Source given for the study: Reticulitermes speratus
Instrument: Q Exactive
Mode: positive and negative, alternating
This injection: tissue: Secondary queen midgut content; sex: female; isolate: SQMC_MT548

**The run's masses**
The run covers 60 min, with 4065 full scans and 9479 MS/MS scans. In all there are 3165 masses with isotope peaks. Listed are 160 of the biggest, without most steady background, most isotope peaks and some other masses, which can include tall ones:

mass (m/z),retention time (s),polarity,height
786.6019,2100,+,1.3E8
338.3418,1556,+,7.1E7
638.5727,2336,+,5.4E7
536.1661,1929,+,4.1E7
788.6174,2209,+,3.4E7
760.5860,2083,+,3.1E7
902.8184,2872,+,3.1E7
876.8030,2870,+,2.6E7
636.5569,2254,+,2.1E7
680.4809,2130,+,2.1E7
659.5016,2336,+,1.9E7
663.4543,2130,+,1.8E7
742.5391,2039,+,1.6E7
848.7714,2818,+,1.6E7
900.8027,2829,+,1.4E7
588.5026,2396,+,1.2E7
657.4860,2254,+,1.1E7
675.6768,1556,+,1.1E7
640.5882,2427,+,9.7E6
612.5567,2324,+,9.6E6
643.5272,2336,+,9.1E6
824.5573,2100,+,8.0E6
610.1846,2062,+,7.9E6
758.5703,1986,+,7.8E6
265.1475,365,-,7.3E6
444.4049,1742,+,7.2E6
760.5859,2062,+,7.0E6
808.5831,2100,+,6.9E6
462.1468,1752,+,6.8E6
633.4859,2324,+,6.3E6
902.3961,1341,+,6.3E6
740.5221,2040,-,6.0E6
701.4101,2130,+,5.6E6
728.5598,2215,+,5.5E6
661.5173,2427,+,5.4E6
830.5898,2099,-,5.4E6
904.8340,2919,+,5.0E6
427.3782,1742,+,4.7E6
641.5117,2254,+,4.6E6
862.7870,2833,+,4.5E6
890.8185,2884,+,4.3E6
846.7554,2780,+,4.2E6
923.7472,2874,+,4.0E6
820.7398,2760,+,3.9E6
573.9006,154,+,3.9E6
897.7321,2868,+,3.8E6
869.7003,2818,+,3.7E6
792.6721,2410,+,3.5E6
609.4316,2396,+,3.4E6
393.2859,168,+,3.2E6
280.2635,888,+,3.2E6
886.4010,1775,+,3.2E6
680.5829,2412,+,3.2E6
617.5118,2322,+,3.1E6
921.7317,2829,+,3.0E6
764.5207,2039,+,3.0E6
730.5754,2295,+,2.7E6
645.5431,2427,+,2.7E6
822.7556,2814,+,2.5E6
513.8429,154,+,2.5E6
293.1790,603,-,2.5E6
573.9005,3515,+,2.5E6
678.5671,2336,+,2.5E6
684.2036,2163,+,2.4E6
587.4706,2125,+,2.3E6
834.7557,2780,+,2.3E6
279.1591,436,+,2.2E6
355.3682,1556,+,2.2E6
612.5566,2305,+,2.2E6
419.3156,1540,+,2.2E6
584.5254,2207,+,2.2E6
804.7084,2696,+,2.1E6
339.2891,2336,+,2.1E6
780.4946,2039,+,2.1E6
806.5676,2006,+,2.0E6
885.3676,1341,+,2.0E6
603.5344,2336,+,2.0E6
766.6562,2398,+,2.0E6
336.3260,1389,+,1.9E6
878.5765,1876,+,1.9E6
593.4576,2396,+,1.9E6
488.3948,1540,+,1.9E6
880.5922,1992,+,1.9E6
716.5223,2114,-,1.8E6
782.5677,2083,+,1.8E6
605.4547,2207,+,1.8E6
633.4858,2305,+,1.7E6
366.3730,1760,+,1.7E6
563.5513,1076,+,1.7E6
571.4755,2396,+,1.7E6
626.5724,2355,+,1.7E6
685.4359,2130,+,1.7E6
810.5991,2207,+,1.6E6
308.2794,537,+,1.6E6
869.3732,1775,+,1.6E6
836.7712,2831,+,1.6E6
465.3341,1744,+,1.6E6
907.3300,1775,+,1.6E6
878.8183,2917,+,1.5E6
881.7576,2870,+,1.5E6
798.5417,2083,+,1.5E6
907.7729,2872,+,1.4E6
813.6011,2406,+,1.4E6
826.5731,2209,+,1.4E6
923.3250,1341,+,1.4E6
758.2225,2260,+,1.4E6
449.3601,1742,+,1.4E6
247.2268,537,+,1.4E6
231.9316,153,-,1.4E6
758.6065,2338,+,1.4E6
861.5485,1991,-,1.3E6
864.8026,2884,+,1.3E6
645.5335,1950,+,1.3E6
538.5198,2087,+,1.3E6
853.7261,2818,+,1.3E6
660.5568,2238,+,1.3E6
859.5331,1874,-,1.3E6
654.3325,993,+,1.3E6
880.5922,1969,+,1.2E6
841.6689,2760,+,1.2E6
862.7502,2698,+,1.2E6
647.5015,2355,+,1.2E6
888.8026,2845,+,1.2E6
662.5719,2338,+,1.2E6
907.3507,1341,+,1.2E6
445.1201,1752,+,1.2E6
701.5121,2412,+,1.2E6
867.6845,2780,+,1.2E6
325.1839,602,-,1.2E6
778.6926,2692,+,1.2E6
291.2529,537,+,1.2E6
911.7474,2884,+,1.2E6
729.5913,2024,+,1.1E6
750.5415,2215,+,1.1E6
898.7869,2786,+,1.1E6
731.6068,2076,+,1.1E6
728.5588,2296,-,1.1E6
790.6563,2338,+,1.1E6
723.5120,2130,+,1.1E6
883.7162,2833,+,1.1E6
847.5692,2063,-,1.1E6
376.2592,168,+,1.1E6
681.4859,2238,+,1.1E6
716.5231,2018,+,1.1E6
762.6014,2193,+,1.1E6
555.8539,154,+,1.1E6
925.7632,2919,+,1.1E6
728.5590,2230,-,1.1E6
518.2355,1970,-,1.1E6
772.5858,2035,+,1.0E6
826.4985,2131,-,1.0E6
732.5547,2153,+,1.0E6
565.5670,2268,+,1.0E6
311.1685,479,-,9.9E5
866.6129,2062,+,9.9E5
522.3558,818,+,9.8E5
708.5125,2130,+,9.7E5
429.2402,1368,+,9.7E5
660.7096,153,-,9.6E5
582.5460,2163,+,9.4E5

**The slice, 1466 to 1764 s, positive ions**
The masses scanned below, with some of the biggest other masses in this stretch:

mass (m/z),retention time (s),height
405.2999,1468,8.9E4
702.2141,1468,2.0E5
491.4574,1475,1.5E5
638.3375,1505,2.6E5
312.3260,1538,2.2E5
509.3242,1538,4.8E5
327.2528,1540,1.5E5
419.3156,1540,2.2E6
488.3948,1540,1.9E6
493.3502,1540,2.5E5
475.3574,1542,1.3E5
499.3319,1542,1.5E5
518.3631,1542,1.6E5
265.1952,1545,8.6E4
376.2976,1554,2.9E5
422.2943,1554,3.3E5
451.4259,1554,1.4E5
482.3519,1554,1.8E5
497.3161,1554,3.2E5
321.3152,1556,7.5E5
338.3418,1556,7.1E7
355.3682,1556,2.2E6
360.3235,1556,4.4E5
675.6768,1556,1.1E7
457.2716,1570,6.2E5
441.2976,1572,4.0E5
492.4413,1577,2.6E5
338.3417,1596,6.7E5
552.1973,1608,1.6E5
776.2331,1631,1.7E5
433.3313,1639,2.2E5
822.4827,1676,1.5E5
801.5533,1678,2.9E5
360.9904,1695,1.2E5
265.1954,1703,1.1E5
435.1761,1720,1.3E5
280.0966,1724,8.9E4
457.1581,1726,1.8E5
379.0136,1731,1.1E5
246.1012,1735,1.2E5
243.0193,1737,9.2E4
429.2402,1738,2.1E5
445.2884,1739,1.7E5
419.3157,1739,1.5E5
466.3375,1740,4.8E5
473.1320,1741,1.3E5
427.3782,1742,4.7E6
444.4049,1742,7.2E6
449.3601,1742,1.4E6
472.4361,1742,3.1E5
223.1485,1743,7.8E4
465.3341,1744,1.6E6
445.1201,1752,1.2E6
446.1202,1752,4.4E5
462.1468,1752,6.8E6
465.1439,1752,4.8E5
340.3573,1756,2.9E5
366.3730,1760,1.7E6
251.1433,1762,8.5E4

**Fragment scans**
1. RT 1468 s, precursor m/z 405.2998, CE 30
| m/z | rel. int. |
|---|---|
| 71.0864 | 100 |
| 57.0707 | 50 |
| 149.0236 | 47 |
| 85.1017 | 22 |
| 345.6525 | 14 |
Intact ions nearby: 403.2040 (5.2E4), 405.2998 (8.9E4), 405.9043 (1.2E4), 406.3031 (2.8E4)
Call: Peaks explained: 149.0236 C8H5O3+, 71.0864 C5H11+, 57.0707 C4H9+. C25H41O4+; most likely C25H40O4 as [M+H]+. No structure assigned. Confidence 0.96.
Possible structures for C25H40O4 [M+H]+ (probability): 1-O-heptyl 2-O-(8-methylnonyl) benzene-1,2-dicarboxylate, CCCCCCCOC(=O)c1ccccc1C(=O)OCCCCCCCC(C)C 0.20; CC(C)CCCCCCCOC(=O)c1ccccc1C(=O)OCCCCC(C)C (in silico) 0.10; CC(C)CCCCCCOC(=O)c1ccccc1C(=O)OCCCCCC(C)C 0.05; CCCCCCCCCCOC(=O)c1ccccc1C(=O)OC(C(C)C)C(C)C 0.04; not listed 0.61

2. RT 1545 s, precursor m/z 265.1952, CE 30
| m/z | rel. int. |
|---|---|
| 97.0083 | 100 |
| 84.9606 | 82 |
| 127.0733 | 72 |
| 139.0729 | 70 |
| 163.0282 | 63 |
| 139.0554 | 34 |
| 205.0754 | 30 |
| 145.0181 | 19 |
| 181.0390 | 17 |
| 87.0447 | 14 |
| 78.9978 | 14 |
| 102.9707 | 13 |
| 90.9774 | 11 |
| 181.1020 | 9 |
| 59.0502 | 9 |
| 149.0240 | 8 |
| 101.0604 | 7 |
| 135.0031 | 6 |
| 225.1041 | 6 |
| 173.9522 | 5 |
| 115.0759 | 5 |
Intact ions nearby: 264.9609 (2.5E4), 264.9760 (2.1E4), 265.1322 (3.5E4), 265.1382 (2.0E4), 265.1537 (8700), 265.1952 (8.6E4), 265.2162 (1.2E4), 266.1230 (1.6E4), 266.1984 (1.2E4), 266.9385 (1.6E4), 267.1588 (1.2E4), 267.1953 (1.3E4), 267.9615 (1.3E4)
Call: Not annotated. The spectrum may be mixed.

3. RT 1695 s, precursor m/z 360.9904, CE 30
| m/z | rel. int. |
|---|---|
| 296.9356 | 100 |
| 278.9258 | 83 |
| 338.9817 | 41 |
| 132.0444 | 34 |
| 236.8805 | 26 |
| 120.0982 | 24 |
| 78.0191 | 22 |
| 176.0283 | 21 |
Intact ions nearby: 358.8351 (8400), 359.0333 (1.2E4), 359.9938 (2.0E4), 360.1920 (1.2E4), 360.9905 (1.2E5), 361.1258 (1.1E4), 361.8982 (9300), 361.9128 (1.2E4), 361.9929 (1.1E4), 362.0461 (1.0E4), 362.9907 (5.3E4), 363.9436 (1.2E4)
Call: Likely inorganic or metal-containing ion. Confidence 0.80.

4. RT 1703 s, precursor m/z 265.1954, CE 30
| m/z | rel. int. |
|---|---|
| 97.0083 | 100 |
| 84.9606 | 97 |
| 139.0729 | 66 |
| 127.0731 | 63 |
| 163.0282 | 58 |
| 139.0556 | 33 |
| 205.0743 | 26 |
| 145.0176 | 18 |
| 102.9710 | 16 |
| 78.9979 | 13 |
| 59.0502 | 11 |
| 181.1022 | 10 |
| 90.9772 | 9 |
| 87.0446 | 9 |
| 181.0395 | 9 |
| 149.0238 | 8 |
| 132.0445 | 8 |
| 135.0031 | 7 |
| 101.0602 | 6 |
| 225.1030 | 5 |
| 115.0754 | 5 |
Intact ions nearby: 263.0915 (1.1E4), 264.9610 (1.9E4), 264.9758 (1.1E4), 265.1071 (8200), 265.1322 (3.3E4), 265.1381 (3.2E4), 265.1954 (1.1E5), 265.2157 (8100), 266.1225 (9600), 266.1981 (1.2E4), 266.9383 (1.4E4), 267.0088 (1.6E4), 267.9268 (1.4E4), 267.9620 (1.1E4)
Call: Unassigned. The spectrum may be mixed.

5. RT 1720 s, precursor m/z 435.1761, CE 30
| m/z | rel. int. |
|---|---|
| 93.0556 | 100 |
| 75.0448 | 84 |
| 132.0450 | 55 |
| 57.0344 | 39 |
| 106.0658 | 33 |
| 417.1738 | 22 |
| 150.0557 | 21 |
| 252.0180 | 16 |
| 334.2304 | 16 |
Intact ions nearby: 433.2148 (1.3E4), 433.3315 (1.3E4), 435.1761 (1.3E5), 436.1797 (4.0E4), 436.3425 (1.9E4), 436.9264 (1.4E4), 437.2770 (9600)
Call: Ion formula probably C21H27N2O8+. Confidence 0.63.
Possible structures for C21H26N2O8 [M+H]+ (probability): O=C(Nc1ccc(Cc2ccc(NC(=O)OCC(O)CO)cc2)cc1)OCC(O)CO (in silico) 0.18; not listed 0.82

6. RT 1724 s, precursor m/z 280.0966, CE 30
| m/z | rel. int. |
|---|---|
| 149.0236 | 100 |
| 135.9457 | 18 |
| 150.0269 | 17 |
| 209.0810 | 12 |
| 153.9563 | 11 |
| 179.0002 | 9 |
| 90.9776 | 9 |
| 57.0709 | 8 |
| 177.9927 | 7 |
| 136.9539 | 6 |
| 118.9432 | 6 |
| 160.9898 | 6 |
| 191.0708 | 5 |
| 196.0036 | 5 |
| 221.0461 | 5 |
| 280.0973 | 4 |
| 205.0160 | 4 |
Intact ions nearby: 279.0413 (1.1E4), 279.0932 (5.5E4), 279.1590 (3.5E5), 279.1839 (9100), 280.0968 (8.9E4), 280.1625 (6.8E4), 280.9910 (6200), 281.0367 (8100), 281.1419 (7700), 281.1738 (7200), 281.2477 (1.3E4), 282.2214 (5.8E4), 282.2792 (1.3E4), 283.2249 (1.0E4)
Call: Tentative formulas, best first: C17H14NO3+, score 0.12.

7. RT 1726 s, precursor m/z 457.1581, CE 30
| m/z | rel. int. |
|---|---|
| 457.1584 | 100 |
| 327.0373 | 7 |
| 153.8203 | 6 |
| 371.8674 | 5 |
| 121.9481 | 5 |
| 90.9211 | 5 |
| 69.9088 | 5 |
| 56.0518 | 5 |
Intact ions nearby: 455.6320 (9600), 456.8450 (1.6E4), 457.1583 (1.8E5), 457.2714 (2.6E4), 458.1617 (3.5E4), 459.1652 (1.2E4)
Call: The ion is C21H26N2NaO8+. Another ion of the same compound would help confirm this.

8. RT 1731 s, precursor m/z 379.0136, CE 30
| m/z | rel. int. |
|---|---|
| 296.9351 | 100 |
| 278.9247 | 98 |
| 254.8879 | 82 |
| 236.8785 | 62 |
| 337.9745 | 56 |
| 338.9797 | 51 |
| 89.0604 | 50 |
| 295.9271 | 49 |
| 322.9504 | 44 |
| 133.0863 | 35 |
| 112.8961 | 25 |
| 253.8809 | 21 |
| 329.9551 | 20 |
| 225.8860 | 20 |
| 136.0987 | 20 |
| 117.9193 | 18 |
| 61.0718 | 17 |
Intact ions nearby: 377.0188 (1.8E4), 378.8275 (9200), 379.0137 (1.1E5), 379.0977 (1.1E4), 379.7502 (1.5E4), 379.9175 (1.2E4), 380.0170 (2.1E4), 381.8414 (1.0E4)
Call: Likely inorganic or metal-containing ion. Confidence 0.80.

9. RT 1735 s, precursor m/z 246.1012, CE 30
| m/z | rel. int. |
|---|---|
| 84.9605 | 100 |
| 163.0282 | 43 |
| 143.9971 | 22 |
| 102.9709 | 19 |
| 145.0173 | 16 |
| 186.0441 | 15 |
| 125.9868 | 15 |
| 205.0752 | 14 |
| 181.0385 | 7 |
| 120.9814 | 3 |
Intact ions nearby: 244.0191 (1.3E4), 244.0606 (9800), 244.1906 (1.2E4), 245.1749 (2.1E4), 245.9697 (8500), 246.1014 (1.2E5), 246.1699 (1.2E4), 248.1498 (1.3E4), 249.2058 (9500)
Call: Reads as calcium adduct ion (CaC9H20NO4+). Confidence 0.85.

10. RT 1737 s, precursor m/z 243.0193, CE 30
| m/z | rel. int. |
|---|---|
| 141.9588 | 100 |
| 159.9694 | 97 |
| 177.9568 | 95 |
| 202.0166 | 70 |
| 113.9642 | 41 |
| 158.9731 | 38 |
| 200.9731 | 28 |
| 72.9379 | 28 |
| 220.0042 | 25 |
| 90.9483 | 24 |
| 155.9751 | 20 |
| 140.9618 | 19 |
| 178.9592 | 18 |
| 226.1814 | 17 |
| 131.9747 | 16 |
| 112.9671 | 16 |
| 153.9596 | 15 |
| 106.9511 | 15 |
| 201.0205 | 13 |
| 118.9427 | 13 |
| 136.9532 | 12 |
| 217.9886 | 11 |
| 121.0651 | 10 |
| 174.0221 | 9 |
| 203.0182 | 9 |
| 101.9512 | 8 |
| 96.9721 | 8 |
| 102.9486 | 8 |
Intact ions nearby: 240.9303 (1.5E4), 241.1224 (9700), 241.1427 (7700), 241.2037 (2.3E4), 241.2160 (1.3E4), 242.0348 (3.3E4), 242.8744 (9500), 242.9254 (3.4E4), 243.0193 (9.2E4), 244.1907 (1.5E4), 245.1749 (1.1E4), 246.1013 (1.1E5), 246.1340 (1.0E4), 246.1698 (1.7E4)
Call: Likely inorganic or metal-containing ion. Confidence 0.80.

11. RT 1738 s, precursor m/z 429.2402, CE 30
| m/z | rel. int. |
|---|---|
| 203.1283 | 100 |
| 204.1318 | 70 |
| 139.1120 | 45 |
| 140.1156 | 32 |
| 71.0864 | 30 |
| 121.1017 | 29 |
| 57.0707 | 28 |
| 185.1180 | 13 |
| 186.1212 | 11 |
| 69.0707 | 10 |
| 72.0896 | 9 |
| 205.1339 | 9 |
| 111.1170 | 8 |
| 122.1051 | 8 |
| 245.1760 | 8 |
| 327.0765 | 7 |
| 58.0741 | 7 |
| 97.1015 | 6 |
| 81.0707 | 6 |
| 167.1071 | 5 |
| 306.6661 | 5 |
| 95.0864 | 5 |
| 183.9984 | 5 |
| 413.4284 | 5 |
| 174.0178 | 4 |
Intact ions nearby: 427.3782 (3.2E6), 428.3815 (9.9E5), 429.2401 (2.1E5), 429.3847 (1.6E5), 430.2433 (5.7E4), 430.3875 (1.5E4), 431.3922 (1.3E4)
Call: No annotation.

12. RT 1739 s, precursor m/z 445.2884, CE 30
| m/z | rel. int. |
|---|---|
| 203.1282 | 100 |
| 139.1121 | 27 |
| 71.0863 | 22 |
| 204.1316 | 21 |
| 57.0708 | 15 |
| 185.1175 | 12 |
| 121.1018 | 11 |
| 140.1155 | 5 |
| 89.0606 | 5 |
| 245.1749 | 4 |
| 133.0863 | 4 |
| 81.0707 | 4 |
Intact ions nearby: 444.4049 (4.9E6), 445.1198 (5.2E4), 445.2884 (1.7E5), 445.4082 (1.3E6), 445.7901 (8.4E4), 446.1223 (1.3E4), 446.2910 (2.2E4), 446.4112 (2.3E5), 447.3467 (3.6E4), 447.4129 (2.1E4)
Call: Unassigned. The spectrum may be mixed.

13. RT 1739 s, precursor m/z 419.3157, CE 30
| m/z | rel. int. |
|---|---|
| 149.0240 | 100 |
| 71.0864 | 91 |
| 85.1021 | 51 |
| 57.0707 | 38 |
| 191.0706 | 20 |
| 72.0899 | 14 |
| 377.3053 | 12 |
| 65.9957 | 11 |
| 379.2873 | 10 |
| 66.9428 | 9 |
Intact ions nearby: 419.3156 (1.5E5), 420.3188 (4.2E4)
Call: Assigned product ions: 149.0240 C8H5O3+, 85.1021 C6H13+, 71.0864 C5H11+, 57.0707 C4H9+. C26H43O4+; most likely C26H42O4 as [M+H]+. No structure assigned. Confidence 0.96. Class: Benzene and substituted derivatives.

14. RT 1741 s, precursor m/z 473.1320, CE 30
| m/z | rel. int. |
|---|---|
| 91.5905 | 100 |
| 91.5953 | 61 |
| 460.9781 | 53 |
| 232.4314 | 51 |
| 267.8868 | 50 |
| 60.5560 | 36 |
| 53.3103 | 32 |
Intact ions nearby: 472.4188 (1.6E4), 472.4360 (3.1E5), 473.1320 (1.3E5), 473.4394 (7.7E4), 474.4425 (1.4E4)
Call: Ion formula probably C21H26KN2O8+. Another ion of the same compound would help confirm this. Some main peaks are unassigned, so the spectrum may be mixed. The spectrum may be mixed.

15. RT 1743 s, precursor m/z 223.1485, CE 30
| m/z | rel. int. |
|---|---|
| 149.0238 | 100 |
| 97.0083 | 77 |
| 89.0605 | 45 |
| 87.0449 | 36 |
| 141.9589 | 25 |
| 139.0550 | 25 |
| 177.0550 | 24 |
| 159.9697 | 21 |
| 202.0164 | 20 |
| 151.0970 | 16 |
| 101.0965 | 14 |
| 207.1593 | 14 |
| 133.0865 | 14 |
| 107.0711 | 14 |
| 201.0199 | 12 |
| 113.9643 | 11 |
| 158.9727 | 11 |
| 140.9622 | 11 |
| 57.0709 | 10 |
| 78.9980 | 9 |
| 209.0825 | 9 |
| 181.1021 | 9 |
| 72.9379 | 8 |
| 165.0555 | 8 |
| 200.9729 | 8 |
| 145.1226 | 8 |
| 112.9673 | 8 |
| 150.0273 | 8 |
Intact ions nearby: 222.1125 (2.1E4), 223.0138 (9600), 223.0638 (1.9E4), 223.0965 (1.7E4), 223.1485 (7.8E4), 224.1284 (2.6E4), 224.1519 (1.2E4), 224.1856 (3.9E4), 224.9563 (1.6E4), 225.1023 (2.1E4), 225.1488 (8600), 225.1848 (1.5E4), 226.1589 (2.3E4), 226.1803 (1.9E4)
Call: No confident match or formula.

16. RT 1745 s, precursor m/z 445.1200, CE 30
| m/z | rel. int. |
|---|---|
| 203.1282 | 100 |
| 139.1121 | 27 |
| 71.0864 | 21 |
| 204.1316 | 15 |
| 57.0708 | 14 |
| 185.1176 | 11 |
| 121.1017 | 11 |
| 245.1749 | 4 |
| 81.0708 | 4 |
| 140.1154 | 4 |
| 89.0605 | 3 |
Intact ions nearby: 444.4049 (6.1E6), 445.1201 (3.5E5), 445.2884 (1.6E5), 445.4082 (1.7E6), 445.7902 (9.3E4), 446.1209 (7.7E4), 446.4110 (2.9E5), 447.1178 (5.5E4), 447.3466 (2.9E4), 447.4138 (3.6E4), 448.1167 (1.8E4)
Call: Not annotated. The spectrum may be mixed.

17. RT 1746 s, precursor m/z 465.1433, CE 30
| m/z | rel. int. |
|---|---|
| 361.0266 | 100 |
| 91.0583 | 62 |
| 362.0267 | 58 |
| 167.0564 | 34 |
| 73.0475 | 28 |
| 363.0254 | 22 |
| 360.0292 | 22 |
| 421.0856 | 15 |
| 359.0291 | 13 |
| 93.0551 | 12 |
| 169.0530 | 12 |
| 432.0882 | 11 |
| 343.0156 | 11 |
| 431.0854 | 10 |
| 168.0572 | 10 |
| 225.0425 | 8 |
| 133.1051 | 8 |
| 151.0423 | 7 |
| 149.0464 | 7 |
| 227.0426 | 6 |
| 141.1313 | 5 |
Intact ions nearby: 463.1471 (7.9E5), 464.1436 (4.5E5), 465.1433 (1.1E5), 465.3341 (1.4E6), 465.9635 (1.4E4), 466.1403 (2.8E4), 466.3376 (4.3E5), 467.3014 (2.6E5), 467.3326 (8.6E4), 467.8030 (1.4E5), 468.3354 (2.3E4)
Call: Unassigned. The spectrum may be mixed.

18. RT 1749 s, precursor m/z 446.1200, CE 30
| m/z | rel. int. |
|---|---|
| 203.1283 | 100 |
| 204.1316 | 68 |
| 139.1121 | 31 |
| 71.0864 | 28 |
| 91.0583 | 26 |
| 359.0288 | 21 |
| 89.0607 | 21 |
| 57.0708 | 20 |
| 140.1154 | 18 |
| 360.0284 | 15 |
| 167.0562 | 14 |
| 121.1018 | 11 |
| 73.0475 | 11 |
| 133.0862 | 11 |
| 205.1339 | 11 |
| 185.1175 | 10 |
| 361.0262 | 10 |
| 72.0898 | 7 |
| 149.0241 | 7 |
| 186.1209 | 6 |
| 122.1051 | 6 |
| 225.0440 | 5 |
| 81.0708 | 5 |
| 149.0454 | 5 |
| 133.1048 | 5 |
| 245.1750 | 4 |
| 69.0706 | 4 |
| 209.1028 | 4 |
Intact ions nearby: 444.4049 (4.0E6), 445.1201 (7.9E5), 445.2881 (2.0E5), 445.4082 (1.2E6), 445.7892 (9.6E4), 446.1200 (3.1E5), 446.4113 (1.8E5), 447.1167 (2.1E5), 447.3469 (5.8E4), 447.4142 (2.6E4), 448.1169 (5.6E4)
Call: Unassigned. The spectrum may be mixed.

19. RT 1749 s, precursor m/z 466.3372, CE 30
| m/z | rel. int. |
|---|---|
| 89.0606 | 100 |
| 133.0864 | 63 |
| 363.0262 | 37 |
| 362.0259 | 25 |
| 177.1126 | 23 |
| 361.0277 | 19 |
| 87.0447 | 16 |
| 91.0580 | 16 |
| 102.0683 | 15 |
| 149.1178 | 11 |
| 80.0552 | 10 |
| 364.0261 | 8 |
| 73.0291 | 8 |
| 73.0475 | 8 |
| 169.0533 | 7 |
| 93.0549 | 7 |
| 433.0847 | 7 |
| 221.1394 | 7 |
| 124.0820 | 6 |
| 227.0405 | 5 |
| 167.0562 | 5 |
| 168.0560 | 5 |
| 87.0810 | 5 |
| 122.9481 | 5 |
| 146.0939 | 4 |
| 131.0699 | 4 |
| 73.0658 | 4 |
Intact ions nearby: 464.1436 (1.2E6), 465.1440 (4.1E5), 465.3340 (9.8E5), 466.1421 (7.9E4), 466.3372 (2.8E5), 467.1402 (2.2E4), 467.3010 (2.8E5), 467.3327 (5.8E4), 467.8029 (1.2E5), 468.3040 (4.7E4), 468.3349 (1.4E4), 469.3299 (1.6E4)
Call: Ion formula probably C23H48NO8+. This spectrum alone may not be enough to confirm it. Confidence 0.57.

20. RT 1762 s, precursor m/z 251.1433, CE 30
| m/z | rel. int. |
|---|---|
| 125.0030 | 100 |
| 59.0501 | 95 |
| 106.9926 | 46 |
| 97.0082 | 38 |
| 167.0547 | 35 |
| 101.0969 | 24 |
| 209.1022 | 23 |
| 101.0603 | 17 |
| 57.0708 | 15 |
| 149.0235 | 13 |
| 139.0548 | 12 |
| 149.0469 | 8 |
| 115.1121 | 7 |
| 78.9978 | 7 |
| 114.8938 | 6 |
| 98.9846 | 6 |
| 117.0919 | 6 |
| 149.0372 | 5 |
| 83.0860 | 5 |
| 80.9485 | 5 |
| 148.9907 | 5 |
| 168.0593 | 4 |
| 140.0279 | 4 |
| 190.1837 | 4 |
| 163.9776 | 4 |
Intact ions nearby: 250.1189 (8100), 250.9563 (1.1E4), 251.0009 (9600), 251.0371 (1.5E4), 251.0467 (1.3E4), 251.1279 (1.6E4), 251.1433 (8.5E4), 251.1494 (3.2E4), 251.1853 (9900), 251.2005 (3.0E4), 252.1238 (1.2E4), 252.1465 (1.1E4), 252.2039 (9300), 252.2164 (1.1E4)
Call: No annotation. The spectrum may be mixed.

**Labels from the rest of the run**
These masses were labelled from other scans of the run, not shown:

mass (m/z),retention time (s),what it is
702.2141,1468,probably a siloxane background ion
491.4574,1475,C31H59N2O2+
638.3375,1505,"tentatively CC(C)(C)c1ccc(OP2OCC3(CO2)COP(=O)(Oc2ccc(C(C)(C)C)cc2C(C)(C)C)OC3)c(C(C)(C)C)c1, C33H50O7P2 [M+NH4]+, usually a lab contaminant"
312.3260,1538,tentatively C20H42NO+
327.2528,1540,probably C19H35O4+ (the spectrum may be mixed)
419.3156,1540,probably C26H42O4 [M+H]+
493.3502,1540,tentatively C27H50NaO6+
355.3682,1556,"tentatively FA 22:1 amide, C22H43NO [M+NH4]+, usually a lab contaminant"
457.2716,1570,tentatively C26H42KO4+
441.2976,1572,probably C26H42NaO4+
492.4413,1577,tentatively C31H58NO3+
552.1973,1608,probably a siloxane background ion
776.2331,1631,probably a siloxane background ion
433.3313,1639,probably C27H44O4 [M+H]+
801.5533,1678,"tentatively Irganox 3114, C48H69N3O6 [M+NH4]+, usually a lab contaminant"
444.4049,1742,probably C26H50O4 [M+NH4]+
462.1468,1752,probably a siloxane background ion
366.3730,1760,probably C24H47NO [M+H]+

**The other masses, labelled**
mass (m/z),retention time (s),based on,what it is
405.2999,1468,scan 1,probably C25H40O4 [M+H]+
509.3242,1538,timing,probably [M+K]+ of the molecule that gives 493.3502 (tentatively C27H50O6)
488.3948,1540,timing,probably [M+NH4]+ of the molecule that gives 493.3502 (tentatively C27H50O6)
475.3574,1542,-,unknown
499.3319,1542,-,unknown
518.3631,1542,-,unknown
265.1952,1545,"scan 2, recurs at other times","unknown (perhaps background, or a peak's tail)"
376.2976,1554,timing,"probably [M+K]+ of the molecule that gives 355.3682 (tentatively FA 22:1 amide), usually a lab contaminant"
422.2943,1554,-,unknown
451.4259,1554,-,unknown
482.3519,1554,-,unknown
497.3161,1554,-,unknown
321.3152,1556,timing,"probably [M+H-NH3]+ of the molecule that gives 355.3682 (tentatively FA 22:1 amide), usually a lab contaminant"
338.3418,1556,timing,"probably [M+H]+ of the molecule that gives 355.3682 (tentatively FA 22:1 amide), usually a lab contaminant"
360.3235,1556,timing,"probably [M+Na]+ of the molecule that gives 355.3682 (tentatively FA 22:1 amide), usually a lab contaminant"
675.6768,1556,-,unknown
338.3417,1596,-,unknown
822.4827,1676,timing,"probably [M+K]+ of the molecule that gives 801.5533 (tentatively Irganox 3114), usually a lab contaminant"
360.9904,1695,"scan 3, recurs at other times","probably an inorganic or metal-containing ion (perhaps background, or a peak's tail)"
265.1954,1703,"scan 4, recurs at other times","unknown (perhaps background, or a peak's tail)"
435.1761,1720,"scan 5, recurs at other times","tentatively C21H27N2O8+ (perhaps background, or a peak's tail)"
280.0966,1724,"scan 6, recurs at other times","unknown (perhaps background, or a peak's tail)"
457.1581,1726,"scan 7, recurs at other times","probably C21H26N2NaO8+ (perhaps background, or a peak's tail)"
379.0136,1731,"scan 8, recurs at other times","probably an inorganic or metal-containing ion (perhaps background, or a peak's tail)"
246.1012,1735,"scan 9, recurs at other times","probably a calcium adduct ion (perhaps background, or a peak's tail)"
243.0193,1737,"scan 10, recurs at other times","probably an inorganic or metal-containing ion (perhaps background, or a peak's tail)"
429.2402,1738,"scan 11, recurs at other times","unknown (perhaps background, or a peak's tail)"
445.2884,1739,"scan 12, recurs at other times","unknown (perhaps background, or a peak's tail)"
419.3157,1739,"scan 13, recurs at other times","probably C26H42O4 [M+H]+ (perhaps background, or a peak's tail)"
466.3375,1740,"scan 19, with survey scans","probably an isotope peak of 465.3341, and not the ion that its scan alone suggests"
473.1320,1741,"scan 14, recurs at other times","tentatively C21H26KN2O8+ (the spectrum may be mixed) (perhaps background, or a peak's tail)"
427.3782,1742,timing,probably [M+H]+ of the molecule that gives 444.4049 (C26H50O4)
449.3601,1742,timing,probably [M+Na]+ of the molecule that gives 444.4049 (C26H50O4)
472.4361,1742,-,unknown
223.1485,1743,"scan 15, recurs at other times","unknown (perhaps background, or a peak's tail)"
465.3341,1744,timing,probably [M+K]+ of the molecule that gives 444.4049 (C26H50O4)
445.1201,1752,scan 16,unknown
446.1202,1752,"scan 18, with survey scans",probably an isotope peak of 445.1201
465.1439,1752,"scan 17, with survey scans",probably an isotope peak of 462.1468
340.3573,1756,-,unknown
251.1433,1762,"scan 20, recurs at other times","unknown (perhaps background, or a peak's tail)"

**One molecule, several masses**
- At 1540 s, 3 masses probably come from one molecule, C27H50O6: 493.3502 [M+Na]+, 488.3948 [M+NH4]+ and 509.3242 [M+K]+.
- At 1556 s, 5 masses probably come from one molecule, tentatively FA 22:1 amide (C22H43NO), usually a lab contaminant: 355.3682 [M+NH4]+, 338.3418 [M+H]+, 360.3235 [M+Na]+, 376.2976 [M+K]+ and 321.3152 [M+H-NH3]+.
- At 1678 s, 2 masses probably come from one molecule, tentatively Irganox 3114 (C48H69N3O6), usually a lab contaminant: 801.5533 [M+NH4]+ and 822.4827 [M+K]+.
- At 1742 s, 4 masses probably come from one molecule, C26H50O4: 444.4049 [M+NH4]+, 427.3782 [M+H]+, 449.3601 [M+Na]+ and 465.3341 [M+K]+.